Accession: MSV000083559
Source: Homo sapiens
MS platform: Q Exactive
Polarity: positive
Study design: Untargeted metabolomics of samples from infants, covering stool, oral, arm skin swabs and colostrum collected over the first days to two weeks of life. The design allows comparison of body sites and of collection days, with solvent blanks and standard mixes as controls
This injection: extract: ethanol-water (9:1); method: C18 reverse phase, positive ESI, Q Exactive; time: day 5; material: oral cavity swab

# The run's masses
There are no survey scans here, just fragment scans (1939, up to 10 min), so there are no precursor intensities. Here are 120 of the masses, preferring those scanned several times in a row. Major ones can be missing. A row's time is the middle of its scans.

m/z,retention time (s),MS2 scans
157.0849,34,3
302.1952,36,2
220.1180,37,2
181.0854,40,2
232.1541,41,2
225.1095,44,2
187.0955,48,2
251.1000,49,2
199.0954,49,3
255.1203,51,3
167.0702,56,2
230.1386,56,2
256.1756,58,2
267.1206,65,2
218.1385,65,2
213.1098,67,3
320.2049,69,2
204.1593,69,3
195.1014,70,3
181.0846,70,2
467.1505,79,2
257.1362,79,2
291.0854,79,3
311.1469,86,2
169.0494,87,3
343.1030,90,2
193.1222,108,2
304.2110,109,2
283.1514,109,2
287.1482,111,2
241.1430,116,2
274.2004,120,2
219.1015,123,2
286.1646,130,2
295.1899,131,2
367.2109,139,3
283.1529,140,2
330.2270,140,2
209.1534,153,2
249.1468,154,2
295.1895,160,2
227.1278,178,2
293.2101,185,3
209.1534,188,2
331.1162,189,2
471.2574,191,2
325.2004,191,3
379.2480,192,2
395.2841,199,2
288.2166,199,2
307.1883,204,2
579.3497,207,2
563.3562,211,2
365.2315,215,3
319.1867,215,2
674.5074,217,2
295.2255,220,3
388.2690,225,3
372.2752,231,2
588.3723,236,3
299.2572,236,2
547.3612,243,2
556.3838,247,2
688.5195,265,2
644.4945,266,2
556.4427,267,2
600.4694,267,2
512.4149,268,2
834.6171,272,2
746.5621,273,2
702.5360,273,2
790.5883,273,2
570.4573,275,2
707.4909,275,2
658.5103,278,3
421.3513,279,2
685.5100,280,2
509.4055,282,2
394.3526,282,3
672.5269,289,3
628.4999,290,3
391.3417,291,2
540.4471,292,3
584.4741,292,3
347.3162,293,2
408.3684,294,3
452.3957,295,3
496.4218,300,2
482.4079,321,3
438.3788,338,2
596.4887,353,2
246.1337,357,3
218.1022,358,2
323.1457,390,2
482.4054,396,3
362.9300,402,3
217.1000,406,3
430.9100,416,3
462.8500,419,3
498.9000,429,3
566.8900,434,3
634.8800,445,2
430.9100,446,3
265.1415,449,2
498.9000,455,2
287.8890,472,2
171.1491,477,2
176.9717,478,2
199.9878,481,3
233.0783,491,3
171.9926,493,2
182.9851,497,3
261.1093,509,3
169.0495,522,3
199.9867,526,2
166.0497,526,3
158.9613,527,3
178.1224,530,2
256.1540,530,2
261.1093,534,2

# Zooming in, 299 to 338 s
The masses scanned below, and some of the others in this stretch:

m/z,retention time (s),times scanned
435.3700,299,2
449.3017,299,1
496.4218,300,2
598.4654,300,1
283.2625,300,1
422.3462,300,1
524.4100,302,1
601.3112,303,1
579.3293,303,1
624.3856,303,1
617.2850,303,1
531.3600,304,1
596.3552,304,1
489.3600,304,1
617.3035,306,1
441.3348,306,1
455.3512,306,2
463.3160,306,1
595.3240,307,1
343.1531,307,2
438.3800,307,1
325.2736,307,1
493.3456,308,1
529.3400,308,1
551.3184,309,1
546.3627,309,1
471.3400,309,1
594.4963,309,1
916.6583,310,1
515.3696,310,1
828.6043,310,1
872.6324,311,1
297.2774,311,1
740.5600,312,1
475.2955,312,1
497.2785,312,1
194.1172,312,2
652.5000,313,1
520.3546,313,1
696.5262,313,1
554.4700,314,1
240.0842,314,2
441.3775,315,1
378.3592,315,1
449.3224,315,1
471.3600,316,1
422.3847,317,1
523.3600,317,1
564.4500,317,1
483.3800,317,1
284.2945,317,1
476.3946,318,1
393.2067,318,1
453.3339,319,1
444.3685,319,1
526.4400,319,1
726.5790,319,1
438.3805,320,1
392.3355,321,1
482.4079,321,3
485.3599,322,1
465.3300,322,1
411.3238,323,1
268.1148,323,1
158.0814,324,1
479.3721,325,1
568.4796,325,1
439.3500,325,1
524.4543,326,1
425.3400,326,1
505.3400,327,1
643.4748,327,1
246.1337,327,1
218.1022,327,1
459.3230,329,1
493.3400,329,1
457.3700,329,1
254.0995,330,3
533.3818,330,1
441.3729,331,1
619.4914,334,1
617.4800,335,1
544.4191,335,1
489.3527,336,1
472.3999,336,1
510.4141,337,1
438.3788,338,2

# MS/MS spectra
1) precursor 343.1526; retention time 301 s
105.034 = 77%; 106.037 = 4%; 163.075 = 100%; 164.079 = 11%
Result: [M+H]+ of C20H22O5; best candidate, uncertain: Di(propylene glycol) dibenzoate, CC(COCC(C)OC(=O)c1ccccc1)OC(=O)c1ccccc1. Class: Benzene and substituted derivatives.
Candidates for C20H22O5 [M+H]+, with the chance of each: 61% Di(propylene glycol) dibenzoate, CC(COCC(C)OC(=O)c1ccccc1)OC(=O)c1ccccc1; 11% 2-(2-benzoyloxypropoxy)propyl benzoate, CC(COC(=O)c1ccccc1)OCC(C)OC(=O)c1ccccc1; 10% 3-(3-benzoyloxypropoxy)propyl benzoate, O=C(OCCCOCCCOC(=O)c1ccccc1)c1ccccc1; 9% 2-(1-benzoyloxypropan-2-yloxy)propyl benzoate, CC(COC(=O)c1ccccc1)OC(C)COC(=O)c1ccccc1; 9% none of these

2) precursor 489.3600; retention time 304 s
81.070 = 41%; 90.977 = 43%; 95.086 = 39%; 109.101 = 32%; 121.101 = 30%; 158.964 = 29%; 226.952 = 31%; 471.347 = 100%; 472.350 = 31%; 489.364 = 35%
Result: Likely formula C30H48O5 ([M+H]+, ion C30H49O5+). This scan alone may not settle the call.

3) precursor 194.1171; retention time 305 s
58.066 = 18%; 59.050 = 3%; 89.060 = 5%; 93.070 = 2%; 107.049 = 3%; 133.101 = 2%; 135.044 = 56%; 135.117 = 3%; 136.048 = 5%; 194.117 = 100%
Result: Assigned ions: 135.117 C10H15+, 135.044 C8H7O2+, 58.066 C3H8N+. Ion formula C11H16NO2+; adduct and structure open.
Candidates for C11H16NO2 [M]+, with the chance of each: 15% (4-carboxyphenyl)methyl-trimethylazanium, C[N+](C)(C)Cc1ccc(C(=O)O)cc1; 85% none of these

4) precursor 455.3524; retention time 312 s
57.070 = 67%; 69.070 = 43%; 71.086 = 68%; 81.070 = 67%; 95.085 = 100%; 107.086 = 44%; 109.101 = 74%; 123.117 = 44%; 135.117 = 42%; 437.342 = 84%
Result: Ion formula C30H47O3+; adduct and structure open.

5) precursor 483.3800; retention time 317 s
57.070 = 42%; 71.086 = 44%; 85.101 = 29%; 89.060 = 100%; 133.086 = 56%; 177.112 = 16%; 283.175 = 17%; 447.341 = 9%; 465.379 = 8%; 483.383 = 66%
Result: Likely formula C30H52O3 ([M+Na]+, ion C30H52NaO3+). This scan alone may not settle the call.

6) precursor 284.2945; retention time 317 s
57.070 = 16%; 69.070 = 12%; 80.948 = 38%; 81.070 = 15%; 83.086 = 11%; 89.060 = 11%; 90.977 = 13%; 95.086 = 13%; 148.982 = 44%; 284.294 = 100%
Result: Likely formula C18H37NO ([M+H]+, ion C18H38NO+).

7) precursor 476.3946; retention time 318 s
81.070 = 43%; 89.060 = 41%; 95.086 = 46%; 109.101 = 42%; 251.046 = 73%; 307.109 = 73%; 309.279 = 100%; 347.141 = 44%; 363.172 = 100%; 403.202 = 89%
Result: Likely formula C26H50O6 ([M+NH4]+, ion C26H54NO6+).

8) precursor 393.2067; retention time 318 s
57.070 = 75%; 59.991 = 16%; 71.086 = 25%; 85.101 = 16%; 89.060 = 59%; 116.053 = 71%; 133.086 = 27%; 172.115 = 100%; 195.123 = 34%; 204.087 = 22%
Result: Ion formula probably C16H34NaO9+. Another ion of the same compound would help confirm this.

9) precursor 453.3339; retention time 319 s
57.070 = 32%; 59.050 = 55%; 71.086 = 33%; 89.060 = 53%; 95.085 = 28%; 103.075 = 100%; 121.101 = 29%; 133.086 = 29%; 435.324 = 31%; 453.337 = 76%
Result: Mass differences fit H2O to 435.324. Ion formula probably C30H45O3+. This scan alone may not settle the call.

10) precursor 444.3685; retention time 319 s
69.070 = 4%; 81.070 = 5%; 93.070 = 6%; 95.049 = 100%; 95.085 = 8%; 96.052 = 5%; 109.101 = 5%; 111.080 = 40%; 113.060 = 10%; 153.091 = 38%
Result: Ion formula probably C25H50NO5+.

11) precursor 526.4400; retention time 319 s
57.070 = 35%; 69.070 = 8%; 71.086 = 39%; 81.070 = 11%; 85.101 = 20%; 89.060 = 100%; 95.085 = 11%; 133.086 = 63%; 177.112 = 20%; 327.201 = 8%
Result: Low-mass fragments fit 95.085 C7H11+, 89.060 C4H9O2+, 85.101 C6H13+, 71.086 C5H11+, 57.070 C4H9+. Commonly read as 89.060 (polyethylene glycol unit), though other structures fit.

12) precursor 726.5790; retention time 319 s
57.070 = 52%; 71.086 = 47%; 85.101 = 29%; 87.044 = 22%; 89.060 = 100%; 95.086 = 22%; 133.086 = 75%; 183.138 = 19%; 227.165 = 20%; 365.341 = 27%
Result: Low-mass fragments fit 95.086 C7H11+, 89.060 C4H9O2+, 85.101 C6H13+, 71.086 C5H11+, 57.070 C4H9+. Commonly read as 89.060 (polyethylene glycol unit), though other structures fit.

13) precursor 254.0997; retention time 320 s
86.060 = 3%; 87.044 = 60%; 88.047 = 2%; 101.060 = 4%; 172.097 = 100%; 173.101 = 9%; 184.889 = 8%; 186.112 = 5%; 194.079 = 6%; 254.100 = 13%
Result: [M+Na]+ of C10H17NO5; best candidate, uncertain: 2-[acetyl(2-acetyloxyethyl)amino]ethyl acetate, CC(=O)OCCN(CCOC(C)=O)C(C)=O. Class: Carboxylic acids and derivatives.
Candidates for C10H17NO5 [M+Na]+, with the chance of each: 65% 2-[acetyl(2-acetyloxyethyl)amino]ethyl acetate, CC(=O)OCCN(CCOC(C)=O)C(C)=O; 35% none of these

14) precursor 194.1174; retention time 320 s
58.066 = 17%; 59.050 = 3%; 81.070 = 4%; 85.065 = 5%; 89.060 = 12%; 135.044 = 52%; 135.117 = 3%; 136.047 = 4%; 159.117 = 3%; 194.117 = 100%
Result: Ion formula C11H16NO2+; adduct and structure open.
Candidates for C11H16NO2 [M]+, with the chance of each: 15% (4-carboxyphenyl)methyl-trimethylazanium, C[N+](C)(C)Cc1ccc(C(=O)O)cc1; 85% none of these

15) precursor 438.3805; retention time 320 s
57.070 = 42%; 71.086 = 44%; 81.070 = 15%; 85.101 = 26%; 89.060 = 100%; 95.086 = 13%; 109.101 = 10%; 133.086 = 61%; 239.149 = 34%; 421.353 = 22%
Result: Assigned product ions: 239.149 C10H23O6+, 71.086 C5H11+, 57.070 C4H9+. Likely formula C23H48O6 ([M+NH4]+, ion C23H52NO6+). Class: Organooxygen compounds.

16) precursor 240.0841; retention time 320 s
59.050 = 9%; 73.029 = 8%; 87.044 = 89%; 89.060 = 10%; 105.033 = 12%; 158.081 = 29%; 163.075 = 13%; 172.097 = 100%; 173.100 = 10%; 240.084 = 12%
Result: Ion formula probably C9H15NNaO5+. Another ion of the same compound would help confirm this.

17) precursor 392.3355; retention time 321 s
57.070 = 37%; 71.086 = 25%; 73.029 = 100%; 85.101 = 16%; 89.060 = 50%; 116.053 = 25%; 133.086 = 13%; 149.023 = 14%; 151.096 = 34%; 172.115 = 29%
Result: Assigned ions: 151.096 C6H15O4+, 73.029 C3H5O2+, 57.070 C4H9+. Likely formula C21H42O5 ([M+NH4]+, ion C21H46NO5+).
Candidates for C21H42O5 [M+NH4]+, with the chance of each: 17% CCCCCCCCCCCCCCOCCOCCOCCOC=O (in silico); 83% none of these

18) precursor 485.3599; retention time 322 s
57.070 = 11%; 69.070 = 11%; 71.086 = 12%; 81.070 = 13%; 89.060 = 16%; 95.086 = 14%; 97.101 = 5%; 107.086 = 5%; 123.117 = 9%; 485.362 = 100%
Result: Fragments: 123.117 C9H15+, 95.086 C7H11+, 81.070 C6H9+, 71.086 C5H11+, 69.070 C5H9+, 57.070 C4H9+. Ion formula probably C29H50NaO4+.

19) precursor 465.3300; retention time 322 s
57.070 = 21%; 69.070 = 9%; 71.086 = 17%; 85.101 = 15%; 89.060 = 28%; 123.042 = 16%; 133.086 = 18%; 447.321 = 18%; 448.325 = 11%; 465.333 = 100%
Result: Mass differences fit H2O to 447.321. Low-mass fragments fit 89.060 C4H9O2+, 85.101 C6H13+, 71.086 C5H11+, 69.070 C5H9+, 57.070 C4H9+. Commonly read as 89.060 (polyethylene glycol unit), though other structures fit. Candidate ion formulas, none certain: C24H46N2NaO5+ 0.25.

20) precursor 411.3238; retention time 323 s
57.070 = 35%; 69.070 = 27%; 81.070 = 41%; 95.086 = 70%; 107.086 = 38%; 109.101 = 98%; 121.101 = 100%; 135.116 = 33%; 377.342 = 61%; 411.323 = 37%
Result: Ion formula probably C28H43O2+. This scan alone may not settle the call.

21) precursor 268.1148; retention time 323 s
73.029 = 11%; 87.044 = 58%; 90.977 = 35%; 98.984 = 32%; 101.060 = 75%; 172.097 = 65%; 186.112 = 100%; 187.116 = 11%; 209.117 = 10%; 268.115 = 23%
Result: Likely formula C11H19NO5 ([M+Na]+, ion C11H19NNaO5+). Class: Carboxylic acids and derivatives. Another ion of the same compound would help confirm this.

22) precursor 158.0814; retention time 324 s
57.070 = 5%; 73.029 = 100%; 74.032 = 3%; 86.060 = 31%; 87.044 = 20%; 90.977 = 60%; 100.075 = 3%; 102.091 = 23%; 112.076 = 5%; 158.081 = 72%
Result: Ion formula probably C7H12NO3+.

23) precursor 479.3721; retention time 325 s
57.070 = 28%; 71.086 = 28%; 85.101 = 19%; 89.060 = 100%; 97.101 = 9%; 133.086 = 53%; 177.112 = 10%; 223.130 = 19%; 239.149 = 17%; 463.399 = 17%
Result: Assigned product ions: 71.086 C5H11+, 57.070 C4H9+. Ion formula probably C27H52NaO5+.

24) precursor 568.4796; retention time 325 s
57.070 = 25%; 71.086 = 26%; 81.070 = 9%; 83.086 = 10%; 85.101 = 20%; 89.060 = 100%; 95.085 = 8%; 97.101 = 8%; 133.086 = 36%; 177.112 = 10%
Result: Tentatively CCCCCCCCCCCCCCCCOCCOCCOCCOCCOCCOCCOCCO or a related isomer (C30H62O8, [M+NH4]+). Class: Organooxygen compounds.

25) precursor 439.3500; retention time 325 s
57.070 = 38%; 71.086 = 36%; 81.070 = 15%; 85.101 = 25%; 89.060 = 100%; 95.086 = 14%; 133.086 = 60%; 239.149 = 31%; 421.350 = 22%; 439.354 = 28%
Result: Low-mass fragments fit 89.060 C4H9O2+, 85.101 C6H13+, 81.070 C6H9+, 71.086 C5H11+, 57.070 C4H9+. Commonly read as 89.060 (polyethylene glycol unit), though other structures fit.

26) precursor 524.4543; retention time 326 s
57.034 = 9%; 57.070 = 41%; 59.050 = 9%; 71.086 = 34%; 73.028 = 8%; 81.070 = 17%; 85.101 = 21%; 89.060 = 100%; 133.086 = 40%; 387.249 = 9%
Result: Fragment formulas: 71.086 C5H11+, 57.070 C4H9+. Likely formula C28H58O7 ([M+NH4]+, ion C28H62NO7+).
Candidates for C28H58O7 [M+NH4]+, with the chance of each: 20% CCCCCCCCCCCCCCCCOCCOCCOCCOCCOCCOCCO; 4% CCCCCCCCCCCCCCCCOCC(COCCOCCOCCOCCO)OC (in silico); 76% none of these

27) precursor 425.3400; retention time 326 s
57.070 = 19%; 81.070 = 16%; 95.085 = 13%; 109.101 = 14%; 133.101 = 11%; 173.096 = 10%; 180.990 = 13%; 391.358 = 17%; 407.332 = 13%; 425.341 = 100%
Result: Mass differences fit H2O to 407.332. Ion formula probably C29H45O2+.

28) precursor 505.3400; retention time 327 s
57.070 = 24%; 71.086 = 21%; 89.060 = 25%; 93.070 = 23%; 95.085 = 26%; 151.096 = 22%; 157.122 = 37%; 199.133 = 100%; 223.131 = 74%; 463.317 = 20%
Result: Low-mass fragments fit 157.122 C9H17O2+, 95.085 C7H11+, 93.070 C7H9+, 89.060 C4H9O2+, 57.070 C4H9+. Commonly read as 89.060 (polyethylene glycol unit), though other structures fit.

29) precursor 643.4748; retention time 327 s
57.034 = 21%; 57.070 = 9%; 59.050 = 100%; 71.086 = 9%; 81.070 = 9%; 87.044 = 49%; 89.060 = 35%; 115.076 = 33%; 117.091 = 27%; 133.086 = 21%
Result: Likely formula C34H68O9 ([M+Na]+, ion C34H68NaO9+). Another ion of the same compound would help confirm this.

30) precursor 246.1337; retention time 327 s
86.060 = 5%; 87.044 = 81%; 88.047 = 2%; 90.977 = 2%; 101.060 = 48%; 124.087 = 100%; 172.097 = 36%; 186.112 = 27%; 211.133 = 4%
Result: Mass differences fit C2H4O2 to 186.112. Fragment formulas: 101.060 C5H9O2+, 87.044 C4H7O2+. Likely formula C11H19NO5 ([M+H]+, ion C11H20NO5+). Class: Carboxylic acids and derivatives.
Candidates for C11H19NO5 [M+H]+, with the chance of each: 14% CCC(=O)OCCN(CCOC(C)=O)C(C)=O (in silico); 5% CCC(=O)N(CCOC(C)=O)CCOC(C)=O (in silico); 81% none of these

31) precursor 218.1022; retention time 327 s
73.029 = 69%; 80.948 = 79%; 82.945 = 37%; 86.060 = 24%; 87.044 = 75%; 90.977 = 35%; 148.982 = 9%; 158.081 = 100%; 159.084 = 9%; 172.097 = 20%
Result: Mass differences fit CH2O2 to 172.097, C2H4O2 to 158.081, C5H8O4 to 86.060. Peaks explained: 158.081 C7H12NO3+, 87.044 C4H7O2+, 86.060 C4H8NO+, 73.029 C3H5O2+. Likely formula C9H15NO5 ([M+H]+, ion C9H16NO5+).
Candidates for C9H15NO5 [M+H]+, with the chance of each: 11% 2-[2-acetyloxyethyl(formyl)amino]ethyl acetate, CC(=O)OCCN(C=O)CCOC(C)=O; 89% none of these

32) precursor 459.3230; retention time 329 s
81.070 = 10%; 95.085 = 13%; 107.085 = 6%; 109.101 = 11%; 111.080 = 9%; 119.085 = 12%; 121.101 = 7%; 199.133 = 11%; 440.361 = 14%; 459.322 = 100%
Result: Low-mass fragments fit 119.085 C9H11+, 109.101 C8H13+, 107.085 C8H11+, 95.085 C7H11+, 81.070 C6H9+.

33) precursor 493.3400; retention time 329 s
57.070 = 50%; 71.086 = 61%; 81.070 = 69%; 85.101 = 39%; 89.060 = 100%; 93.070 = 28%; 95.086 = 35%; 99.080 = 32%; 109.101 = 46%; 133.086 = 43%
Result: Low-mass fragments fit 109.101 C8H13+, 89.060 C4H9O2+, 81.070 C6H9+, 71.086 C5H11+, 57.070 C4H9+. Commonly read as 89.060 (polyethylene glycol unit), though other structures fit.

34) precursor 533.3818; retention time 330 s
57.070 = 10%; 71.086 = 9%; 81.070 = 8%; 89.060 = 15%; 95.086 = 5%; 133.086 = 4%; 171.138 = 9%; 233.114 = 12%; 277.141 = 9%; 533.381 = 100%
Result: Likely formula C30H54O6 ([M+Na]+, ion C30H54NaO6+). This scan alone may not settle the call.

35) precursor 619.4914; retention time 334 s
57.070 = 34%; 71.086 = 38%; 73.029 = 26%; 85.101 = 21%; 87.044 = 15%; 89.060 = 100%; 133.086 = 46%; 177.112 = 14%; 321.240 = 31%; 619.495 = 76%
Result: Likely formula C36H68O6 ([M+Na]+, ion C36H68NaO6+).

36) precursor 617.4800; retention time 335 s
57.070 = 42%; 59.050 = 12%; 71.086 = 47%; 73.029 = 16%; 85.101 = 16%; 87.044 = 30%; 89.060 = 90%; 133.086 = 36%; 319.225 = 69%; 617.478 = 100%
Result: Low-mass fragments fit 89.060 C4H9O2+, 87.044 C4H7O2+, 73.029 C3H5O2+, 71.086 C5H11+, 57.070 C4H9+. Commonly read as 89.060 (polyethylene glycol unit), though other structures fit.

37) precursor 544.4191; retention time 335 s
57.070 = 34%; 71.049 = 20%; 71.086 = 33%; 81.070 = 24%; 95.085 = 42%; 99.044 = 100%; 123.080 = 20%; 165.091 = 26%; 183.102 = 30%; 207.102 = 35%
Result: Likely formula C30H54O7 ([M+NH4]+, ion C30H58NO7+).

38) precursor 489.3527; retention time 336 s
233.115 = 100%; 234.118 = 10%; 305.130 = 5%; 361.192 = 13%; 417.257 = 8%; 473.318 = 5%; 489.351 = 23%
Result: Likely formula C28H50O5 ([M+Na]+, ion C28H50NaO5+).

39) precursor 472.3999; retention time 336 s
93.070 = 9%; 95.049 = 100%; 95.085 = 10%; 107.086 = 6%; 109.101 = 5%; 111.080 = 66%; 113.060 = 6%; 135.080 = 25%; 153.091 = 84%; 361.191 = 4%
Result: Ion formula probably C27H54NO5+. This scan alone may not settle the call.

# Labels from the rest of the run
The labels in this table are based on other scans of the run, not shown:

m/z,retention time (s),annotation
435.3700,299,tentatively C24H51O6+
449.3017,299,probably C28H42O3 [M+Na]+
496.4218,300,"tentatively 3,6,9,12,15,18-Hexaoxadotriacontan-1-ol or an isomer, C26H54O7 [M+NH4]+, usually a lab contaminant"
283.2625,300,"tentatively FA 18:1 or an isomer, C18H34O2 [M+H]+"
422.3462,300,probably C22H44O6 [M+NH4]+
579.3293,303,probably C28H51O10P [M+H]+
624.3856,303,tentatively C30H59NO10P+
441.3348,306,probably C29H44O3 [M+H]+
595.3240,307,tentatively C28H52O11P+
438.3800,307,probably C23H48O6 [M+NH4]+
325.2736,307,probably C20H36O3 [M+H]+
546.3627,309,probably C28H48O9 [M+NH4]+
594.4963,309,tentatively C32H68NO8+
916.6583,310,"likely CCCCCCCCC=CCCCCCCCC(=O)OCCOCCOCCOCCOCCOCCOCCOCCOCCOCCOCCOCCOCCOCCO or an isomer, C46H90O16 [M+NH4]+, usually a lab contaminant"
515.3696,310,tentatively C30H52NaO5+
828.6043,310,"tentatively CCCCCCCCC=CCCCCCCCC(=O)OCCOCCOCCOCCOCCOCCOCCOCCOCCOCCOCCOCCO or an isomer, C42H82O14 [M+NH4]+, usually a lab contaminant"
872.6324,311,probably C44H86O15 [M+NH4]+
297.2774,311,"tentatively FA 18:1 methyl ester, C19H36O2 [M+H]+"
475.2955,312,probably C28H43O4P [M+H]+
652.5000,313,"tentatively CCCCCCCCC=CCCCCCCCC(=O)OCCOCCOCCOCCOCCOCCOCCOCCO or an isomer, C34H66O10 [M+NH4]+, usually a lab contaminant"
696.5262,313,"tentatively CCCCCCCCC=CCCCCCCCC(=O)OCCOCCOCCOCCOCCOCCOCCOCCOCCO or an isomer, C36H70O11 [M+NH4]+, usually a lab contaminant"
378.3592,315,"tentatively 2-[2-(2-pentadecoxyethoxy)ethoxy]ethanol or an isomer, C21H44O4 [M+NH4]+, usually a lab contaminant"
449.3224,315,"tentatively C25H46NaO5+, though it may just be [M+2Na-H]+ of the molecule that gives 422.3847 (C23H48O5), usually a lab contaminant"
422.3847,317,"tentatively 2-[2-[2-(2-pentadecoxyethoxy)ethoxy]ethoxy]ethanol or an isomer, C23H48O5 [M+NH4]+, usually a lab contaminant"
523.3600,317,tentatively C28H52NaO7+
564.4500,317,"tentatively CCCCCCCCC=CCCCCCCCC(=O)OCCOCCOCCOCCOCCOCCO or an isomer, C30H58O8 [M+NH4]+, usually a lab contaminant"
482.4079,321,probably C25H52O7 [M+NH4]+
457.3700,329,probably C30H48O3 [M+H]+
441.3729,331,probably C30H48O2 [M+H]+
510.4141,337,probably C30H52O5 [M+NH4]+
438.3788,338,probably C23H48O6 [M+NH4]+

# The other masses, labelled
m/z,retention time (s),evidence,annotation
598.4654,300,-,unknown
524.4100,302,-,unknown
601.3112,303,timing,probably [M+Na]+ of the molecule that gives 579.3293 (C28H51O10P)
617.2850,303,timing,probably [M+K]+ of the molecule that gives 579.3293 (C28H51O10P)
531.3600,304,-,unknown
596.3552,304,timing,probably [M+NH4]+ of the molecule that gives 579.3293 (C28H51O10P)
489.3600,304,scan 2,probably C30H48O5 [M+H]+
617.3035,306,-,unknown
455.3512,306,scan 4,C30H47O3+
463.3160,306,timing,probably [M+Na]+ of the molecule that gives 441.3348 (C29H44O3)
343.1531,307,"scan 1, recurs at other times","tentatively Di(propylene glycol) dibenzoate, C20H22O5 [M+H]+, usually a lab contaminant (perhaps background, or a peak's tail)"
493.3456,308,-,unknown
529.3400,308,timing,probably [M+H]+ of the molecule that gives 546.3627 (C28H48O9)
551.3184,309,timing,probably [M+Na]+ of the molecule that gives 546.3627 (C28H48O9)
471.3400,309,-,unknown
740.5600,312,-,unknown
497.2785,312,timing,probably [M+Na]+ of the molecule that gives 475.2955 (C28H43O4P)
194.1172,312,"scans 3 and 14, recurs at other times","C11H16NO2+ (perhaps background, or a peak's tail)"
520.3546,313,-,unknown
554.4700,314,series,"probably an ethoxylated polymer, in a series with steps of C2H4O"
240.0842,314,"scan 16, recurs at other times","tentatively C9H15NNaO5+ (perhaps background, or a peak's tail)"
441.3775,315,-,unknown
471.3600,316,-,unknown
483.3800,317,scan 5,probably C30H52O3 [M+Na]+
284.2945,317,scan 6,probably C18H37NO [M+H]+
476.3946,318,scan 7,probably C26H50O6 [M+NH4]+
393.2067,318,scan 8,tentatively C16H34NaO9+
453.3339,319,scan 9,tentatively C30H45O3+
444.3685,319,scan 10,tentatively C25H50NO5+
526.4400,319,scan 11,unknown
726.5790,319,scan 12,unknown
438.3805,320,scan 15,probably C23H48O6 [M+NH4]+
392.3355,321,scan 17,probably C21H42O5 [M+NH4]+
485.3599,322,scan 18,tentatively C29H50NaO4+
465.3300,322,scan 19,unknown
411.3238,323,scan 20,tentatively C28H43O2+
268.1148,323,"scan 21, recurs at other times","probably C11H19NO5 [M+Na]+ (perhaps background, or a peak's tail)"
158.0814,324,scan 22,tentatively C7H12NO3+
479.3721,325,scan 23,tentatively C27H52NaO5+
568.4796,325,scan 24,"tentatively CCCCCCCCCCCCCCCCOCCOCCOCCOCCOCCOCCOCCO or an isomer, C30H62O8 [M+NH4]+, usually a lab contaminant"
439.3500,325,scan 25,unknown
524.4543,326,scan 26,probably C28H58O7 [M+NH4]+
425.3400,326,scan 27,tentatively C29H45O2+
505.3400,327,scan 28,unknown
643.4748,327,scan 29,probably C34H68O9 [M+Na]+
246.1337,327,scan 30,probably C11H19NO5 [M+H]+
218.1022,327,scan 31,probably C9H15NO5 [M+H]+
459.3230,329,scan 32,unknown
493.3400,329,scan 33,unknown
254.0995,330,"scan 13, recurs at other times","tentatively 2-[acetyl(2-acetyloxyethyl)amino]ethyl acetate, C10H17NO5 [M+Na]+, usually a lab contaminant (perhaps background, or a peak's tail)"
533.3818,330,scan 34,probably C30H54O6 [M+Na]+
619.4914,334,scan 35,probably C36H68O6 [M+Na]+
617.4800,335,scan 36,unknown
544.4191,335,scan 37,probably C30H54O7 [M+NH4]+
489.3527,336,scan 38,probably C28H50O5 [M+Na]+
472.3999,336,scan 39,tentatively C27H54NO5+

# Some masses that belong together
- At 303 s, 4 masses probably come from one molecule, C28H51O10P: 579.3293 [M+H]+, 601.3112 [M+Na]+, 596.3552 [M+NH4]+ and 617.2850 [M+K]+.
- At 306 s, 2 masses probably come from one molecule, C29H44O3: 441.3348 [M+H]+ and 463.3160 [M+Na]+.
- At 309 s, 3 masses probably come from one molecule, C28H48O9: 546.3627 [M+NH4]+, 529.3400 [M+H]+ and 551.3184 [M+Na]+.
- At 312 s, 2 masses probably come from one molecule, C28H43O4P: 475.2955 [M+H]+ and 497.2785 [M+Na]+.